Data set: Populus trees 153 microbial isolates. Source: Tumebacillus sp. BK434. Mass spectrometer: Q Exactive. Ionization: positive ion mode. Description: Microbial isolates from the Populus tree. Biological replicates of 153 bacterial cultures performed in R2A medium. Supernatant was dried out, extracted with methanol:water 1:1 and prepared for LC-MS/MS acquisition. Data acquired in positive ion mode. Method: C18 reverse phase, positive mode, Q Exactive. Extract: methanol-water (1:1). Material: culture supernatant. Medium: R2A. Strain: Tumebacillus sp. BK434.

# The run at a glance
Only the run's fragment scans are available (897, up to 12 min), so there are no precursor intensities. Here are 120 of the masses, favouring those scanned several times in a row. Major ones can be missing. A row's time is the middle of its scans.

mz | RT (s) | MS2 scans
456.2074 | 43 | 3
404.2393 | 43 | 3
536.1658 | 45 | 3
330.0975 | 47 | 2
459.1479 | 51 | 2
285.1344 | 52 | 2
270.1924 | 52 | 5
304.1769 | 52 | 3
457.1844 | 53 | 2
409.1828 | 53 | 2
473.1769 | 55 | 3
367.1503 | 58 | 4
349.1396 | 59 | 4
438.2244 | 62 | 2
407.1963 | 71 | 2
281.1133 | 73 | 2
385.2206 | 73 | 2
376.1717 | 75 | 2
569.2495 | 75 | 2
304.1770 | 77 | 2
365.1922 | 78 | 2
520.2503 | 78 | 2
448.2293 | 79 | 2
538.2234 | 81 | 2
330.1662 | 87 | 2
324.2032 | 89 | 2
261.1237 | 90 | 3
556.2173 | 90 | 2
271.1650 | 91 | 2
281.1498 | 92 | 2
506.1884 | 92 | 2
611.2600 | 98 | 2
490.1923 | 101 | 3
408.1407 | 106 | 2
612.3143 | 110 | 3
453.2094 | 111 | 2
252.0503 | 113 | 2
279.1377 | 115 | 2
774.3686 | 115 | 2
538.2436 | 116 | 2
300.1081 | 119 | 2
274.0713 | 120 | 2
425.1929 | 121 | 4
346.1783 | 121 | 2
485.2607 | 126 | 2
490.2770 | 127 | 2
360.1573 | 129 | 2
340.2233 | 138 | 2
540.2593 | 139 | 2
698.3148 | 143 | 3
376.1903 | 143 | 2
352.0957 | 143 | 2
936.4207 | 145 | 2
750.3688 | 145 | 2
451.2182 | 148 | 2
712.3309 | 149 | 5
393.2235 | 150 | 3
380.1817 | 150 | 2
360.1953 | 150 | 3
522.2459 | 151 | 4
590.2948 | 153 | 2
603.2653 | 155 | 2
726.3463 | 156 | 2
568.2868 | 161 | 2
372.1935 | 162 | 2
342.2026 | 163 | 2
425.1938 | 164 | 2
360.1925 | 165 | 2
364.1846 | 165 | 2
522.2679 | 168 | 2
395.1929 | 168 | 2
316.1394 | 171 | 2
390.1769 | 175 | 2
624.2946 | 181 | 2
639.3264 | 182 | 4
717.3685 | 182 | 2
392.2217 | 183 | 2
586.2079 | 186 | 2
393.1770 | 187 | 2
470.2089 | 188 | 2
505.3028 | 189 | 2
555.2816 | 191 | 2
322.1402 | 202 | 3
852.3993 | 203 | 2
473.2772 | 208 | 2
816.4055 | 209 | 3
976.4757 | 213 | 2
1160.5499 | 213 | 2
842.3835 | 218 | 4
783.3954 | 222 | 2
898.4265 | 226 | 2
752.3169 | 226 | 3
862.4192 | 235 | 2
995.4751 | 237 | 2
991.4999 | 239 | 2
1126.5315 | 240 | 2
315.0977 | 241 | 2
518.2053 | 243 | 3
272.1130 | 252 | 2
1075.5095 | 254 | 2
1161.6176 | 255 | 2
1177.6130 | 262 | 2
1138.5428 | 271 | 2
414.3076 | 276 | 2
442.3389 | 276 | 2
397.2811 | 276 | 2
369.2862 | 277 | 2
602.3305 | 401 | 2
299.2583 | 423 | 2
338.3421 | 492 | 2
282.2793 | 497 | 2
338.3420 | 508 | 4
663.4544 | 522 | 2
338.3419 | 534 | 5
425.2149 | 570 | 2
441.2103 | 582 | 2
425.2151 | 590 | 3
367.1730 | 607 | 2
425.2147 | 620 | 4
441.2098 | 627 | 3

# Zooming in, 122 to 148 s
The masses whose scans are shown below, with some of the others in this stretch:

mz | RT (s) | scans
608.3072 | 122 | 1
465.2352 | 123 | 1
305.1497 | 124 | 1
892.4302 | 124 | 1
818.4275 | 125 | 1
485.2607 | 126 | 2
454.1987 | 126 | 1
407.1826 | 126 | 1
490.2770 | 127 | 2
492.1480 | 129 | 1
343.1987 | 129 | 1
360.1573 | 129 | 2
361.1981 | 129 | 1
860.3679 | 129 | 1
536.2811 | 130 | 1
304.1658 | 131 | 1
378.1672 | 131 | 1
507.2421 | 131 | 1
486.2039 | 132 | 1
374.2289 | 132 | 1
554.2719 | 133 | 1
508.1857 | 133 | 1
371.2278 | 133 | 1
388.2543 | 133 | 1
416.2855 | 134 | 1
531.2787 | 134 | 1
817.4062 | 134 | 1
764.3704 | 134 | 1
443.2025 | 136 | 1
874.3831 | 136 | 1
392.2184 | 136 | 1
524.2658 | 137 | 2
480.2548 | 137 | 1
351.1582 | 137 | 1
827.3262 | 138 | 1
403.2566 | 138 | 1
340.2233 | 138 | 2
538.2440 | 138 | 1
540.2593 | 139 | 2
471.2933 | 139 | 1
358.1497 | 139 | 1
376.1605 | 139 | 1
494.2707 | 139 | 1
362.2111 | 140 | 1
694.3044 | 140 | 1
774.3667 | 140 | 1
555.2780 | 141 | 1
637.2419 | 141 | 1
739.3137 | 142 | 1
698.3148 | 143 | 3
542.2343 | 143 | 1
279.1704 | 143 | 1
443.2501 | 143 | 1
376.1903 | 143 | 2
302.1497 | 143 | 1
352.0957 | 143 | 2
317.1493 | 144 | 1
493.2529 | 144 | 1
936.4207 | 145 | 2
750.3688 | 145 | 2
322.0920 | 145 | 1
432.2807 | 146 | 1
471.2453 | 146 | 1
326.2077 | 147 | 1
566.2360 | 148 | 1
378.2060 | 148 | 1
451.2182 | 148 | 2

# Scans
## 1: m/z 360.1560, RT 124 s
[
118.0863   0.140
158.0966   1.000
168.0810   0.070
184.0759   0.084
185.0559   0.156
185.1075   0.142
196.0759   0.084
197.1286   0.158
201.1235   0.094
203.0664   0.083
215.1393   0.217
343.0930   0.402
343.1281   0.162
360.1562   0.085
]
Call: Ion C18H22N3O5+, likely [M+H]+ of C18H21N3O5; structure open. Confidence 0.97.
Annotated peaks: m/z 360.1562 precursor | m/z 343.1281 C18H19N2O5+ | m/z 203.0664 C7H11N2O5+ | m/z 201.1235 C9H17N2O3+ | m/z 197.1286 C10H17N2O2+ | m/z 196.0759 C13H10NO+ | m/z 185.1075 C12H13N2+ | m/z 185.0559 C7H9N2O4+ | m/z 184.0759 C12H10NO+ | m/z 168.0810 C12H10N+ | m/z 158.0966 C11H12N+ | m/z 118.0863 C5H12NO2+
Ranked candidates for C18H21N3O5 [M+H]+: CC1NC(C(=O)NC(CCC(=O)O)C(=O)O)Cc2c1[nH]c1ccccc21 (in silico), p=17% | not listed, p=83%

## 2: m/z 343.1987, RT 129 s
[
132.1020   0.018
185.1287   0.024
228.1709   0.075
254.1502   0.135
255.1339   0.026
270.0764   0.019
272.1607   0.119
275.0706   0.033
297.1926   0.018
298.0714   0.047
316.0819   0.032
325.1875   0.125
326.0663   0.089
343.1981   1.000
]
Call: Tentative composition C15H27N4O5+. Confidence 0.81.
Annotated peaks: m/z 343.1981 precursor | m/z 325.1875 C15H25N4O4+ | m/z 297.1926 C14H25N4O3+ | m/z 272.1607 C12H22N3O4+ | m/z 255.1339 C12H19N2O4+ | m/z 254.1502 C12H20N3O3+ | m/z 228.1709 C11H22N3O2+ | m/z 185.1287 C9H17N2O2+ | m/z 132.1020 C6H14NO2+

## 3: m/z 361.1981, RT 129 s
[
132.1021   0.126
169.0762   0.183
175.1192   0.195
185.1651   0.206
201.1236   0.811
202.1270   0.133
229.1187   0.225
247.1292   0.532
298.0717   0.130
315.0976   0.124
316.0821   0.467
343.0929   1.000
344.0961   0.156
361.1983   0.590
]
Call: Composition C16H29N2O7+; not identified further. A better scan would help confirm this.

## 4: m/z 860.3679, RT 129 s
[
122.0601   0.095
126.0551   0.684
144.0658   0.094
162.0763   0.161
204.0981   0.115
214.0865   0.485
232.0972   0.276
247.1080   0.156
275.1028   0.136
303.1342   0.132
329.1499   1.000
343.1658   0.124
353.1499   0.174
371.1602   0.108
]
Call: Low-mass fragments fit 162.0763 C6H12NO4+, 144.0658 C6H10NO3+, 126.0551 C6H8NO2+, 122.0601 C7H8NO+. No formula scored well. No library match.

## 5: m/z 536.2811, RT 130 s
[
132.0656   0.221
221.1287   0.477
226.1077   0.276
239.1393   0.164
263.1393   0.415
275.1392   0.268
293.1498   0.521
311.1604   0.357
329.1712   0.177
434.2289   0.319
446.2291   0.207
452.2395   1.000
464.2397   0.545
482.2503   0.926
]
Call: Precursor loses 3 H2O to 482.2503. Low-mass fragments fit 132.0656 C5H10NO3+. Candidate ion formulas, none certain: C23H42N3O11+, score 0.42. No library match.

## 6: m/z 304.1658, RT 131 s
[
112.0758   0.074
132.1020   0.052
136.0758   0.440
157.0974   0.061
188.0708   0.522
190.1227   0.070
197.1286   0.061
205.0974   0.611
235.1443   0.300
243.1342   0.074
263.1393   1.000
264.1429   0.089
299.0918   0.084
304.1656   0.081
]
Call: Tentative composition C16H22N3O3+. Confidence 0.84.
Annotated peaks: m/z 304.1656 precursor | m/z 263.1393 C14H19N2O3+ | m/z 235.1443 C13H19N2O2+ | m/z 205.0974 C11H13N2O2+ | m/z 197.1286 C10H17N2O2+ | m/z 190.1227 C12H16NO+ | m/z 188.0708 C11H10NO2+ | m/z 157.0974 C7H13N2O2+ | m/z 136.0758 C8H10NO+ | m/z 132.1020 C6H14NO2+ | m/z 112.0758 C6H10NO+

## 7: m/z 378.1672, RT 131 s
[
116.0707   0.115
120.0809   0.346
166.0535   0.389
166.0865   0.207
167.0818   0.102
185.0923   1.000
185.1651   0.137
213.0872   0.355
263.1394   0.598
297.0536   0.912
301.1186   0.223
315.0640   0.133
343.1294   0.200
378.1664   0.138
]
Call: Tentatively Asp-Pro-Phe, NC(CC(=O)O)C(=O)N1CCCC1C(=O)NC(Cc1ccccc1)C(=O)O or a related isomer (C18H23N3O6, [M+H]+). Confidence 0.52.
Annotated peaks: m/z 378.1664 precursor | m/z 343.1294 C18H19N2O5+ | m/z 301.1186 C16H17N2O4+ | m/z 263.1394 C14H19N2O3+ | m/z 213.0872 C9H13N2O4+ | m/z 185.0923 C8H13N2O3+ | m/z 167.0818 C8H11N2O2+ | m/z 166.0865 C9H12NO2+ | m/z 166.0535 C11H6N2+• | m/z 120.0809 C8H10N+ | m/z 116.0707 C5H10NO2+
Ranked candidates for C18H23N3O6 [M+H]+: Asp-Pro-Phe, NC(CC(=O)O)C(=O)N1CCCC1C(=O)NC(Cc1ccccc1)C(=O)O, p=27% | not listed, p=73%

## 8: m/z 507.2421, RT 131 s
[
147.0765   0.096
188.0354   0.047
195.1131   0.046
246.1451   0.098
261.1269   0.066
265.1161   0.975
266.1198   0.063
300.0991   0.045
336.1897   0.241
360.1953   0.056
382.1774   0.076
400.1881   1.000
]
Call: Tentative composition C22H36N4NaO8+. A better scan would help confirm this. Confidence 0.74.
Annotated peaks: m/z 400.1881 C21H26N3O5+ | m/z 382.1774 C21H24N3O4+ | m/z 336.1897 C15H27N3NaO4+ | m/z 265.1161 C11H18N2NaO4+ | m/z 261.1269 C19H17O+ | m/z 246.1451 C10H20N3O4+ | m/z 195.1131 C10H15N2O2+ | m/z 188.0354 C10H6NO3+ | m/z 147.0765 C5H11N2O3+

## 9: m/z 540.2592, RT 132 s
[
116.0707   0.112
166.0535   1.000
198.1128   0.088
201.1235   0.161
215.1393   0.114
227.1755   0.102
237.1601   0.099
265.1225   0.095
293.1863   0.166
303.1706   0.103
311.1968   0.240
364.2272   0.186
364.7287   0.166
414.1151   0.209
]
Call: Precursor loses C6H8O6 to 364.2272. Low-mass fragments fit 116.0707 C5H10NO2+. No formula scored well. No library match.

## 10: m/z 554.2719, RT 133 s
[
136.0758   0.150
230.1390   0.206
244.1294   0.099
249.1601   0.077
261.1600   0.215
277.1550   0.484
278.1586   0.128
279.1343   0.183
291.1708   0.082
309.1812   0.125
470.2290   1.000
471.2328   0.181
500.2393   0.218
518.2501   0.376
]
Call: Precursor loses 2 H2O to 518.2501, 3 H2O to 500.2393. Low-mass fragments fit 136.0758 C8H10NO+. Candidate ion formulas, none certain: C26H40N3O10+, score 0.38; C27H44N3O5S2+, score 0.23. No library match.

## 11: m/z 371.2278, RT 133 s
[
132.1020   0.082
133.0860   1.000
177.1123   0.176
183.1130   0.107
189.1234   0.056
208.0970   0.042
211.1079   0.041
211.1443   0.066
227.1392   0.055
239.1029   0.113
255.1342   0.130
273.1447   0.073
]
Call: Tentative composition C16H35O9+. A better scan would help confirm this. Confidence 0.79.
Annotated peaks: m/z 177.1123 C8H17O4+ | m/z 133.0860 C6H13O3+

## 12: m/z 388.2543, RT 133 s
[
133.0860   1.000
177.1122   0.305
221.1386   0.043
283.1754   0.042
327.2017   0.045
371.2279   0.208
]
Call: Best structure, with high confidence: Octaethylene glycol, OCCOCCOCCOCCOCCOCCOCCOCCO (C16H34O9, [M+NH4]+). Confidence 0.92.
Annotated peaks: m/z 371.2279 C16H35O9+ | m/z 327.2017 C14H31O8+ | m/z 283.1754 C12H27O7+ | m/z 177.1122 C8H17O4+ | m/z 133.0860 C6H13O3+
Ranked candidates for C16H34O9 [M+NH4]+: Octaethylene glycol, OCCOCCOCCOCCOCCOCCOCCOCCO, p=92% | not listed, p=8%

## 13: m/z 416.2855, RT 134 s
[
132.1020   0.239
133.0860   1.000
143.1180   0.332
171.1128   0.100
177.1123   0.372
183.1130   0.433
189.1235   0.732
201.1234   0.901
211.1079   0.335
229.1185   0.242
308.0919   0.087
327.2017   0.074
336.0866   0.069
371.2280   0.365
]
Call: Tentative composition C18H42NO9+. A better scan would help confirm this. Much of the strong signal is not assigned to this ion.

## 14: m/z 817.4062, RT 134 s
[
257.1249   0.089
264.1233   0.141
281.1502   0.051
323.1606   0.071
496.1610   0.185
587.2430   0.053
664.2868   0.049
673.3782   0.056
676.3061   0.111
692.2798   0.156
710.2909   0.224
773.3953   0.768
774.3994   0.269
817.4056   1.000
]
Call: No formula scored well. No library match.

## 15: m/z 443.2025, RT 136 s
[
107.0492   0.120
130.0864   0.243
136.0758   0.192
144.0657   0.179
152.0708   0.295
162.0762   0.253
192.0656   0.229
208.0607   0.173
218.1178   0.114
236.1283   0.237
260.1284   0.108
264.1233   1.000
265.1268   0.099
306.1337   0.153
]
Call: Ion C20H31N2O9+, likely [M+H]+ of C20H30N2O9; structure open. A better scan would help confirm this. Confidence 0.78.
Annotated peaks: m/z 306.1337 C16H20NO5+ | m/z 264.1233 C14H18NO4+ | m/z 260.1284 C15H18NO3+ | m/z 236.1283 C13H18NO3+ | m/z 218.1178 C13H16NO2+ | m/z 208.0607 C10H10NO4+ | m/z 192.0656 C10H10NO3+ | m/z 162.0762 C6H12NO4+ | m/z 152.0708 C8H10NO2+ | m/z 144.0657 C6H10NO3+ | m/z 136.0758 C8H10NO+ | m/z 130.0864 C6H12NO2+ | m/z 107.0492 C7H7O+

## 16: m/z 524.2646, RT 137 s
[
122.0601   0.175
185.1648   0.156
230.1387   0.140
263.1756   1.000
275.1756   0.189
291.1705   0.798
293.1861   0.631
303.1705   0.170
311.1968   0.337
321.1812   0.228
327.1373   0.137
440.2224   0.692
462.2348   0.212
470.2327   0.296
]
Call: Precursor loses 3 H2O to 470.2327. Low-mass fragments fit 122.0601 C7H8NO+. No formula scored well. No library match.

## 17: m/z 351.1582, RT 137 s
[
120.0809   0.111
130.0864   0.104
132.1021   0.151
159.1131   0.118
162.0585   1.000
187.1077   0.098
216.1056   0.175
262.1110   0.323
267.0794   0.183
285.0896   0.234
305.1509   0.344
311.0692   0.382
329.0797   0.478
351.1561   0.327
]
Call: Tentative composition C14H27N2O6S+. Confidence 0.53.
Annotated peaks: m/z 351.1561 precursor | m/z 285.0896 C12H17N2O4S+ | m/z 267.0794 C12H15N2O3S+ | m/z 262.1110 C11H20NO4S+ | m/z 216.1056 C10H18NO2S+ | m/z 187.1077 C8H15N2O3+ | m/z 162.0585 C6H12NO2S+ | m/z 159.1131 C7H15N2O2+ | m/z 132.1021 C6H14NO2+ | m/z 130.0864 C6H12NO2+ | m/z 120.0809 C8H10N+

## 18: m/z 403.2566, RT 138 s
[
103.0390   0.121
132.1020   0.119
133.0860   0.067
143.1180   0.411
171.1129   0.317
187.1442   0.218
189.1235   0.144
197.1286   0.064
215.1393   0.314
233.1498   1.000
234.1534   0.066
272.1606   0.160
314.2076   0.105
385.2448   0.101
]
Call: Ion C18H35N4O6+, likely [M+H]+ of C18H34N4O6; structure open. Confidence 0.92.
Annotated peaks: m/z 385.2448 C18H33N4O5+ | m/z 314.2076 C15H28N3O4+ | m/z 272.1606 C12H22N3O4+ | m/z 233.1498 C10H21N2O4+ | m/z 215.1393 C10H19N2O3+ | m/z 197.1286 C10H17N2O2+ | m/z 189.1235 C8H17N2O3+ | m/z 187.1442 C9H19N2O2+ | m/z 171.1129 C8H15N2O2+ | m/z 143.1180 C7H15N2O+ | m/z 133.0860 C6H13O3+ | m/z 132.1020 C6H14NO2+ | m/z 103.0390 C4H7O3+

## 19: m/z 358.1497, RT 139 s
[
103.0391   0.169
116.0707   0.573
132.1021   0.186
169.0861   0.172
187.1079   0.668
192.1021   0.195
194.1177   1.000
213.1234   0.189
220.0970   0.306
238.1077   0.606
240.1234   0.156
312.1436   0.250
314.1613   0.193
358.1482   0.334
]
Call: Composition C16H24NO8+; not identified further. Confidence 1.00.
Annotated peaks: m/z 358.1482 precursor | m/z 314.1613 C15H24NO6+ | m/z 312.1436 C15H22NO6+ | m/z 240.1234 C12H18NO4+ | m/z 238.1077 C12H16NO4+ | m/z 220.0970 C12H14NO3+ | m/z 194.1177 C11H16NO2+ | m/z 192.1021 C11H14NO2+ | m/z 169.0861 C9H13O3+ | m/z 132.1021 C6H14NO2+ | m/z 116.0707 C5H10NO2+ | m/z 103.0391 C4H7O3+

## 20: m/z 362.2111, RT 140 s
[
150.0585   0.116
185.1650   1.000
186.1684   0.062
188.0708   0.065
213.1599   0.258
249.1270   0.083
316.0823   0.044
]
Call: Ion C16H32N3O4S+, likely [M+H]+ of C16H31N3O4S; structure open. Confidence 0.98. Class: Polypeptides.
Annotated peaks: m/z 249.1270 C10H21N2O3S+ | m/z 213.1599 C11H21N2O2+ | m/z 188.0708 C11H10NO2+ | m/z 185.1650 C10H21N2O+ | m/z 150.0585 C5H12NO2S+

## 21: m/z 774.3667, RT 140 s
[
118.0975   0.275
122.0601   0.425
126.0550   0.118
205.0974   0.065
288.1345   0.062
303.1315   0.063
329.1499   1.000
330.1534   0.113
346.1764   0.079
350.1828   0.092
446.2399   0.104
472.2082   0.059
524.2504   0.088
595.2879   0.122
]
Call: Low-mass fragments fit 126.0550 C6H8NO2+, 122.0601 C7H8NO+, 118.0975 C4H12N3O+. No formula scored well. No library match.

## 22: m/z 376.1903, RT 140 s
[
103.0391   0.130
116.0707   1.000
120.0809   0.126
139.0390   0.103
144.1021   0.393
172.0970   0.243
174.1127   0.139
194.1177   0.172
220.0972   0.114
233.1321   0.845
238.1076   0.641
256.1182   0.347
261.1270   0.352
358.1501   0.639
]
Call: Tentative composition C16H30N3O5S+. Confidence 0.56.
Annotated peaks: m/z 261.1270 C11H21N2O3S+ | m/z 256.1182 C12H18NO5+ | m/z 238.1076 C12H16NO4+ | m/z 233.1321 C10H21N2O2S+ | m/z 194.1177 C11H16NO2+ | m/z 174.1127 C8H16NO3+ | m/z 172.0970 C8H14NO3+ | m/z 144.1021 C7H14NO2+ | m/z 139.0390 C7H7O3+ | m/z 120.0809 C8H10N+ | m/z 116.0707 C5H10NO2+ | m/z 103.0391 C4H7O3+

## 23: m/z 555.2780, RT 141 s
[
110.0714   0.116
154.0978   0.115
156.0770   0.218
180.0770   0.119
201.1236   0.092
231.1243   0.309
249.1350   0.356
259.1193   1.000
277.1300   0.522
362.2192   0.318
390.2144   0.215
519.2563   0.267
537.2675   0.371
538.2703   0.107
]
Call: Precursor loses H2O to 537.2675, 2 H2O to 519.2563. Low-mass fragments fit 156.0770 C6H10N3O2+, 154.0978 C7H12N3O+, 110.0714 C5H8N3+. Candidate ion formulas, none certain: C24H39N6O9+, score 0.22. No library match.

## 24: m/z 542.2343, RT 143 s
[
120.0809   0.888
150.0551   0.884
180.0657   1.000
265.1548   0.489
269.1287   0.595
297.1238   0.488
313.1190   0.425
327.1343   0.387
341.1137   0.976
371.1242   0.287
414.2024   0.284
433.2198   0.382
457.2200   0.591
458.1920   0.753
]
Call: Low-mass fragments fit 120.0809 C8H10N+. No formula scored well. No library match.

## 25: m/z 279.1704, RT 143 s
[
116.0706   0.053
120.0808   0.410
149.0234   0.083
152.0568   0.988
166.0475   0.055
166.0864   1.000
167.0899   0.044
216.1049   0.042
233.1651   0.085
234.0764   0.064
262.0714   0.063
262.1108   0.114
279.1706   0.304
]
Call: Ion C15H23N2O3+, likely [M+H]+ of C15H22N2O3; structure open. Confidence 0.84.
Annotated peaks: m/z 279.1706 precursor | m/z 233.1651 C14H21N2O+ | m/z 166.0864 C9H12NO2+ | m/z 149.0234 C8H5O3+ | m/z 120.0808 C8H10N+ | m/z 116.0706 C5H10NO2+

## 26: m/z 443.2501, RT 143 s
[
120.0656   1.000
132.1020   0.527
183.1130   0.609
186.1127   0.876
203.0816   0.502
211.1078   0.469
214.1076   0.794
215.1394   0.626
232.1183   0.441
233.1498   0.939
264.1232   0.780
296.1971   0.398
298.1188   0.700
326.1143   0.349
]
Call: Tentative composition C20H35N4O7+. Confidence 0.81.
Annotated peaks: m/z 296.1971 C15H26N3O3+ | m/z 264.1232 C14H18NO4+ | m/z 233.1498 C10H21N2O4+ | m/z 232.1183 C10H18NO5+ | m/z 215.1394 C10H19N2O3+ | m/z 214.1076 C10H16NO4+ | m/z 211.1078 C10H15N2O3+ | m/z 203.0816 C11H11N2O2+ | m/z 186.1127 C9H16NO3+ | m/z 183.1130 C9H15N2O2+ | m/z 132.1020 C6H14NO2+ | m/z 120.0656 C4H10NO3+

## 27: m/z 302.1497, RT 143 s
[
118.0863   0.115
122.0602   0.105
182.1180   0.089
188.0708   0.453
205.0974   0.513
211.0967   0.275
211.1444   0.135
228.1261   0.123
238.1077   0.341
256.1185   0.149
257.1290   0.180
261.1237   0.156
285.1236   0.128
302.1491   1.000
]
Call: Composition C16H20N3O3+; not identified further. Confidence 1.00.
Annotated peaks: m/z 302.1491 precursor | m/z 285.1236 C16H17N2O3+ | m/z 261.1237 C14H17N2O3+ | m/z 257.1290 C15H17N2O2+ | m/z 228.1261 C14H16N2O+• | m/z 205.0974 C11H13N2O2+ | m/z 188.0708 C11H10NO2+ | m/z 182.1180 C10H16NO2+ | m/z 122.0602 C7H8NO+ | m/z 118.0863 C5H12NO2+

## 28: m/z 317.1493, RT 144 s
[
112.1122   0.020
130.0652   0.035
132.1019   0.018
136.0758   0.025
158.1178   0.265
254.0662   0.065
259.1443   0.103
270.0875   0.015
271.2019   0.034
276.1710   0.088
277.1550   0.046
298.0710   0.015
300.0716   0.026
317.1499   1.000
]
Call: Tentative composition C17H21N2O4+. Confidence 0.72.
Annotated peaks: m/z 317.1499 precursor | m/z 259.1443 C15H19N2O2+ | m/z 158.1178 C8H16NO2+ | m/z 136.0758 C8H10NO+ | m/z 132.1019 C6H14NO2+ | m/z 130.0652 C9H8N+ | m/z 112.1122 C7H14N+

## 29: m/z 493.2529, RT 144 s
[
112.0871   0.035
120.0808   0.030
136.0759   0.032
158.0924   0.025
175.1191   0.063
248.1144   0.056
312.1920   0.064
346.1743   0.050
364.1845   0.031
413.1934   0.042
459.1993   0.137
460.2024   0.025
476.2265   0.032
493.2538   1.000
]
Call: Precursor loses NH3 to 476.2265. Low-mass fragments fit 158.0924 C6H12N3O2+, 136.0759 C8H10NO+, 120.0808 C8H10N+, 112.0871 C5H10N3+. No formula scored well. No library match.

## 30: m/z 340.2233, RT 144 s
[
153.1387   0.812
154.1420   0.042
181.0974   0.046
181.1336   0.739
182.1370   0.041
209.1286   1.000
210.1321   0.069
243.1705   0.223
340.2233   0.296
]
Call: Ion C17H30N3O4+, likely [M+H]+ of C17H29N3O4; structure open. Confidence 0.98.
Annotated peaks: m/z 340.2233 precursor | m/z 243.1705 C12H23N2O3+ | m/z 209.1286 C11H17N2O2+ | m/z 181.1336 C10H17N2O+ | m/z 181.0974 C9H13N2O2+ | m/z 153.1387 C9H17N2+

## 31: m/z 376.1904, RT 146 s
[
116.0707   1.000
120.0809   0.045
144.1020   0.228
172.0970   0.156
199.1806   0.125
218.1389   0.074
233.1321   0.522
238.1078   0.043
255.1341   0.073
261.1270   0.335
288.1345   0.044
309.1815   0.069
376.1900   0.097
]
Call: Ion C16H30N3O5S+, likely [M+H]+ of C16H29N3O5S; structure open. Confidence 0.98.
Annotated peaks: m/z 376.1900 precursor | m/z 309.1815 C16H25N2O4+ | m/z 261.1270 C11H21N2O3S+ | m/z 255.1341 C12H19N2O4+ | m/z 238.1078 C12H16NO4+ | m/z 233.1321 C10H21N2O2S+ | m/z 218.1389 C10H20NO4+ | m/z 199.1806 C11H23N2O+ | m/z 172.0970 C8H14NO3+ | m/z 144.1020 C7H14NO2+ | m/z 120.0809 C8H10N+ | m/z 116.0707 C5H10NO2+

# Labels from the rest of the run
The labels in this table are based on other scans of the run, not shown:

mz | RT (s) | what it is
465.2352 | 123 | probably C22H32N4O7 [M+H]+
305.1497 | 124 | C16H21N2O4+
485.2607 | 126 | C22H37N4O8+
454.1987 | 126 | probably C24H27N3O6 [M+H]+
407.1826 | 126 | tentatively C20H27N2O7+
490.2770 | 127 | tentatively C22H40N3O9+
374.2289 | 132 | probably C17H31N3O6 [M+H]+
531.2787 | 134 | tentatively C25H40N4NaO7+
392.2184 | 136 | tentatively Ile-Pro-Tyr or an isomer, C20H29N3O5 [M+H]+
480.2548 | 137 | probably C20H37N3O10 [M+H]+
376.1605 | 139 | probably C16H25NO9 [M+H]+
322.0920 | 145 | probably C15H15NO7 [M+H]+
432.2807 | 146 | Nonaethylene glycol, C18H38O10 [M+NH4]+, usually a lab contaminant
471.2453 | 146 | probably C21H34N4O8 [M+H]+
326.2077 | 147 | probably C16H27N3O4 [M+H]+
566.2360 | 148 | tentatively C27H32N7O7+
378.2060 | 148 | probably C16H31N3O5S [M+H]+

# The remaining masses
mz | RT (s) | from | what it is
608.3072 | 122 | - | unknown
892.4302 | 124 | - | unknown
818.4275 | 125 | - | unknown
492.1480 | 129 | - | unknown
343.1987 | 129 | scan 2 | tentatively C15H27N4O5+
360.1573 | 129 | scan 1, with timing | probably [M+H-H2O]+ of the molecule that gives 378.1672 (tentatively Asp-Pro-Phe or an isomer)
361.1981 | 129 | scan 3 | probably C16H29N2O7+
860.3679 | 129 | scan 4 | unknown
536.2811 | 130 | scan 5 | unknown
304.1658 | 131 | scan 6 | tentatively C16H22N3O3+
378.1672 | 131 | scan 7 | tentatively Asp-Pro-Phe or an isomer, C18H23N3O6 [M+H]+
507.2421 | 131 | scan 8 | tentatively C22H36N4NaO8+
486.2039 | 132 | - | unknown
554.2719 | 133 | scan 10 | unknown
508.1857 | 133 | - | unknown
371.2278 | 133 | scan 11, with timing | probably [M+H]+ of the molecule that gives 388.2543 (Octaethylene glycol), usually a lab contaminant
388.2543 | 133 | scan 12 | Octaethylene glycol, C16H34O9 [M+NH4]+, usually a lab contaminant
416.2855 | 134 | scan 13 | tentatively C18H42NO9+ (the spectrum may be mixed)
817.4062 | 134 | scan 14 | unknown
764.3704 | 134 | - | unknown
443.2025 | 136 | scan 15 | probably C20H30N2O9 [M+H]+
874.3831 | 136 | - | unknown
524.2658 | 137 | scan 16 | unknown
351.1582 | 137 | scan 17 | tentatively C14H27N2O6S+
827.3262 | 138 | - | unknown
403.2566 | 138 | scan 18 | probably C18H34N4O6 [M+H]+
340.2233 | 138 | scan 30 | probably C17H29N3O4 [M+H]+
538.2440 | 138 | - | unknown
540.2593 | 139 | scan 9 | unknown
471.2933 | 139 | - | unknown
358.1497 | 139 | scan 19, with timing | probably [M+H-H2O]+ of the molecule that gives 376.1605 (C16H25NO9)
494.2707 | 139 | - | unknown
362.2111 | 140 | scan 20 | probably C16H31N3O4S [M+H]+
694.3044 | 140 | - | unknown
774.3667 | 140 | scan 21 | unknown
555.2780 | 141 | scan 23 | unknown
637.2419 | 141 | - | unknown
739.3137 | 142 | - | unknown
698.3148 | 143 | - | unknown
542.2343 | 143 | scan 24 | unknown
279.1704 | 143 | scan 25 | probably C15H22N2O3 [M+H]+
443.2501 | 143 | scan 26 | tentatively C20H35N4O7+
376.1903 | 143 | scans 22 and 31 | probably C16H29N3O5S [M+H]+
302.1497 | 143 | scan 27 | C16H20N3O3+
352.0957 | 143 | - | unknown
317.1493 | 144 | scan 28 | tentatively C17H21N2O4+
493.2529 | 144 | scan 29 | unknown
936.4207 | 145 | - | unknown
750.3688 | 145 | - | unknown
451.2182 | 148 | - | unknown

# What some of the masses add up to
- At 131 s, 2 masses probably come from one molecule, tentatively Asp-Pro-Phe or an isomer (C18H23N3O6): 378.1672 [M+H]+ and 360.1573 [M+H-H2O]+.
- At 133 s, 2 masses probably come from one molecule, Octaethylene glycol (C16H34O9), usually a lab contaminant: 388.2543 [M+NH4]+ and 371.2278 [M+H]+.
- At 139 s, 2 masses probably come from one molecule, C16H25NO9: 376.1605 [M+H]+ and 358.1497 [M+H-H2O]+.